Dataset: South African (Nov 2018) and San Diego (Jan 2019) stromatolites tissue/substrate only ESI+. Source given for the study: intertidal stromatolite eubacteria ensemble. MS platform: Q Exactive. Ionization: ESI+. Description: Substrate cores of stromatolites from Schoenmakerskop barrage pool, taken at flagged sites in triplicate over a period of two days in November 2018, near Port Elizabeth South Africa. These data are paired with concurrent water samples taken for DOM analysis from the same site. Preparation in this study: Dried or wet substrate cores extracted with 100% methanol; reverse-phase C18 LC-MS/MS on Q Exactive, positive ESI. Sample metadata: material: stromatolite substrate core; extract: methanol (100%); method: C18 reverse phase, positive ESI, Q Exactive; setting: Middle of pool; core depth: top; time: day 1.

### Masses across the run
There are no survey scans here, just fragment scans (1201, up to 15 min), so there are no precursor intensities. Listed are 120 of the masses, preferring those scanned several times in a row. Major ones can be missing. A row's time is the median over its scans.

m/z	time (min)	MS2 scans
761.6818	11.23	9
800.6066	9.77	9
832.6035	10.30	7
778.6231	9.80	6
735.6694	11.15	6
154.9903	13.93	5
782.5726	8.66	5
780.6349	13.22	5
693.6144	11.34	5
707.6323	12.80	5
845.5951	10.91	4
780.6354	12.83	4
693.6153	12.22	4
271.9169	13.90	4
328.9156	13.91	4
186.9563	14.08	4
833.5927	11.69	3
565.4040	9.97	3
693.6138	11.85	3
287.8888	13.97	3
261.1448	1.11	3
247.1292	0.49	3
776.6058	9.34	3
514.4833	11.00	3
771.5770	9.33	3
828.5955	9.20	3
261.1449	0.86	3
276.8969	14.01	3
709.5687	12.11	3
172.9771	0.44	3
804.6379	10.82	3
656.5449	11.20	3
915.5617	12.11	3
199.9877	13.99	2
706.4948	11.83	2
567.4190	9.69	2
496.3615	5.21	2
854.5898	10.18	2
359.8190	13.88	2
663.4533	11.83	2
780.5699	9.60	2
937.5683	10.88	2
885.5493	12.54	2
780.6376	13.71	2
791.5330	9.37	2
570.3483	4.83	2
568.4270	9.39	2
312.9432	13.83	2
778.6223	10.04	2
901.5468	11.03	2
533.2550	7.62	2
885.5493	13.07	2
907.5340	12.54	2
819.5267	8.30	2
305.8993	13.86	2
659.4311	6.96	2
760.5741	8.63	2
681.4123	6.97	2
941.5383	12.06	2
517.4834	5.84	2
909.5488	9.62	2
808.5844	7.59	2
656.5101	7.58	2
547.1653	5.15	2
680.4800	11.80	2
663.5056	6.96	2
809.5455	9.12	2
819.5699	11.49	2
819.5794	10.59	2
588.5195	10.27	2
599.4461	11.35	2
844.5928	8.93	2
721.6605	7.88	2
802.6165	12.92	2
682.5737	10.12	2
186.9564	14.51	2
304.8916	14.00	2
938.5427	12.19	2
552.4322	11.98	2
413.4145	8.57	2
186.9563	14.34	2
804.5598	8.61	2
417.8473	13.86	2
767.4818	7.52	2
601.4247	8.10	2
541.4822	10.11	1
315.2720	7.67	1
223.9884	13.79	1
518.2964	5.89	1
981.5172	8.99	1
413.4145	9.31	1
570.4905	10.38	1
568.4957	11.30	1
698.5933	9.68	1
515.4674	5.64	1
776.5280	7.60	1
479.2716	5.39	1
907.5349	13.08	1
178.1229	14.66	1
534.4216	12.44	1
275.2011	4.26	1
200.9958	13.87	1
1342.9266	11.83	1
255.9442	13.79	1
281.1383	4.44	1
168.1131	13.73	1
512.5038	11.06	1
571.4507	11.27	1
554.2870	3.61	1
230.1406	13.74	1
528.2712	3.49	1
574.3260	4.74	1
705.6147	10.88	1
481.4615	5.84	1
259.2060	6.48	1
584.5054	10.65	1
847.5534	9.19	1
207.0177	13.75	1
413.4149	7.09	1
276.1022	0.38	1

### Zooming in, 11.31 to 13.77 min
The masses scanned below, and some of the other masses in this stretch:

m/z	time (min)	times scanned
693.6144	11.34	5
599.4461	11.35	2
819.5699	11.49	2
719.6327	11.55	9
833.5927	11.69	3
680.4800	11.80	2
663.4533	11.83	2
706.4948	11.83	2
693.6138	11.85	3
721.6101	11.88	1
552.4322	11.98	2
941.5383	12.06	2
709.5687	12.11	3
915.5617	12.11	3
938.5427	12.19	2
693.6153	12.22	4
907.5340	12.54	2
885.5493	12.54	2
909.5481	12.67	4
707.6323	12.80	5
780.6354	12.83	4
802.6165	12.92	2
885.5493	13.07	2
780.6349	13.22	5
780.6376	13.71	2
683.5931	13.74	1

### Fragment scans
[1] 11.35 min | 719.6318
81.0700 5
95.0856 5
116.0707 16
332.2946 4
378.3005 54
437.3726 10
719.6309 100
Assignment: Low-mass fragments fit 116.0707 C5H10NO2+, 95.0856 C7H11+, 81.0700 C6H9+. Formula candidates: C44H83N2O5+ 0.21.

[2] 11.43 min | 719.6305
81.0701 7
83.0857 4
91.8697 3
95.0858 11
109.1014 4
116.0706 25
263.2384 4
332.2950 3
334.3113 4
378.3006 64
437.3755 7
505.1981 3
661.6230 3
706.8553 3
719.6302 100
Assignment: Ion formula probably C44H83N2O5+.
Annotated peaks:
719.6302 C44H83N2O5+ (precursor)
661.6230 C42H81N2O3+ (C2H2O2 lost)
437.3755 C26H49N2O3+
378.3006 C23H40NO3+
334.3113 C22H40NO+
332.2950 C22H38NO+
263.2384 C18H31O+
116.0706 C5H10NO2+
109.1014 C8H13+
95.0858 C7H11+
83.0857 C6H11+
81.0701 C6H9+

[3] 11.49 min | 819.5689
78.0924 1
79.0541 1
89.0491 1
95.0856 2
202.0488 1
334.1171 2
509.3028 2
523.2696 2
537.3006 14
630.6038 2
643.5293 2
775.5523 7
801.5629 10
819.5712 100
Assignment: Low-mass fragments fit 95.0856 C7H11+, 79.0541 C6H7+.

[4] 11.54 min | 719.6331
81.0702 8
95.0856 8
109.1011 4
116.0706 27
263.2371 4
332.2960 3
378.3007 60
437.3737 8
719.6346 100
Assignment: Ion formula probably C44H83N2O5+.
Annotated peaks:
719.6346 C44H83N2O5+ (precursor)
437.3737 C26H49N2O3+
378.3007 C23H40NO3+
332.2960 C22H38NO+
263.2371 C18H31O+
116.0706 C5H10NO2+
109.1011 C8H13+
95.0856 C7H11+
81.0702 C6H9+

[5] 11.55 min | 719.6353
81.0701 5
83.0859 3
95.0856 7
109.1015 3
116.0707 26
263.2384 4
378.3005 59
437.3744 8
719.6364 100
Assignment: Low-mass fragments fit 116.0707 C5H10NO2+, 109.1015 C8H13+, 95.0856 C7H11+, 83.0859 C6H11+, 81.0701 C6H9+.

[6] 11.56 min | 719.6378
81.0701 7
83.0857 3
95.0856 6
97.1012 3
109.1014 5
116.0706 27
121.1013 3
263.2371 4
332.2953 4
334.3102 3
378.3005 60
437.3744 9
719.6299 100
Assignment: Low-mass fragments fit 116.0706 C5H10NO2+, 109.1014 C8H13+, 95.0856 C7H11+, 81.0701 C6H9+.

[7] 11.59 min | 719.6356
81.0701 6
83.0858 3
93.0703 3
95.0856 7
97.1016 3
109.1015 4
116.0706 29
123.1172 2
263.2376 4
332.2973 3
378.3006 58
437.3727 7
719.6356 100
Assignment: Low-mass fragments fit 116.0706 C5H10NO2+, 109.1015 C8H13+, 97.1016 C7H13+, 95.0856 C7H11+, 93.0703 C7H9+, 81.0701 C6H9+.

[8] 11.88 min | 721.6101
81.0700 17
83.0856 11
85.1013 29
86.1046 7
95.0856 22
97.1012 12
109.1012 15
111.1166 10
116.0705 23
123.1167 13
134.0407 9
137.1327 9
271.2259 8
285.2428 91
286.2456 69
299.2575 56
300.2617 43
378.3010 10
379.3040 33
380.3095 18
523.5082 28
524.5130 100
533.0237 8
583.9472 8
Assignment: Low-mass fragments fit 137.1327 C10H17+, 123.1167 C9H15+, 116.0705 C5H10NO2+, 111.1166 C8H15+, 109.1012 C8H13+, 97.1012 C7H13+, 95.0856 C7H11+, 85.1013 C6H13+, 83.0856 C6H11+, 81.0700 C6H9+.

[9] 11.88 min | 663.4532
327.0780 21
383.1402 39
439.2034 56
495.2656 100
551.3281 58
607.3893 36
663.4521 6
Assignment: Level 2: Tris(2,4-di-tert-butylphenyl)phosphate | C42H63O4P | [M+H]+ | c1(C(C)(C)C)ccc(OP(=O)(Oc2ccc(C(C)(C)C)cc2C(C)(C)C)Oc2ccc(C(C)(C)C)cc2C(C)(C)C)c(C(C)(C)C)c1.
Annotated peaks:
663.4521 C42H64O4P+ (precursor)
607.3893 C38H56O4P+ (C4H8 lost)
551.3281 C34H48O4P+ (C8H16 lost)
495.2656 C30H40O4P+ (C12H24 lost)
439.2034 C26H32O4P+
383.1402 C22H24O4P+

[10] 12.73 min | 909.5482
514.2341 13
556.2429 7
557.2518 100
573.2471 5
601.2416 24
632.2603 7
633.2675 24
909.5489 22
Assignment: Ion formula probably C55H74N4NaO6+. A better scan would help confirm this.

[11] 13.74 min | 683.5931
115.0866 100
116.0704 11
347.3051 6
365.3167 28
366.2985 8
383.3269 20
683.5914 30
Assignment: Ion C40H79N2O6+, likely [M+H]+ of C40H78N2O6; structure open. Likely class: Carboxylic acids and derivatives. A better scan would help confirm this.
Annotated peaks:
683.5914 C40H79N2O6+ (precursor)
383.3269 C22H43N2O3+
366.2985 C22H40NO3+
365.3167 C22H41N2O2+
347.3051 C22H39N2O+
116.0704 C5H10NO2+
115.0866 C5H11N2O+

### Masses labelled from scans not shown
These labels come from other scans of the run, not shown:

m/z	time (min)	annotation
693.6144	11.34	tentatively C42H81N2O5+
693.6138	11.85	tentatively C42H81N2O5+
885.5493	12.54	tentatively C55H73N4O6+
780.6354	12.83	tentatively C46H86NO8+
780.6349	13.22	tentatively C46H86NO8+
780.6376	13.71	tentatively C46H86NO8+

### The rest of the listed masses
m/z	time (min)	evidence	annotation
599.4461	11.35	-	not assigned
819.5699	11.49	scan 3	not assigned
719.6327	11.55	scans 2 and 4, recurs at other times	tentatively C44H83N2O5+ (perhaps background, or a peak's tail)
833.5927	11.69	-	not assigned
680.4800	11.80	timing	probably [M+NH4]+ of the molecule that gives 663.4533 (putatively Tris(2,4-di-tert-butylphenyl)phosphate), usually a lab contaminant
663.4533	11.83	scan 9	putatively Tris(2,4-di-tert-butylphenyl)phosphate, C42H63O4P [M+H]+, usually a lab contaminant
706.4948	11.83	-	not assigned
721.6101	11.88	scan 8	not assigned
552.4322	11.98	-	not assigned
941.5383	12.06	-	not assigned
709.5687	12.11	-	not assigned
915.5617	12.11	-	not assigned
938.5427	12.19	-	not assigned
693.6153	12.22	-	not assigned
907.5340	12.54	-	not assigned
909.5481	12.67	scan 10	tentatively C55H74N4NaO6+
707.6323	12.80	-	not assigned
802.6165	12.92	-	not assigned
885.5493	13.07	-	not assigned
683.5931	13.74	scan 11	probably C40H78N2O6 [M+H]+

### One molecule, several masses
- At 11.83 min, 2 masses probably come from one molecule, putatively Tris(2,4-di-tert-butylphenyl)phosphate (C42H63O4P), usually a lab contaminant: 663.4533 [M+H]+ and 680.4800 [M+NH4]+.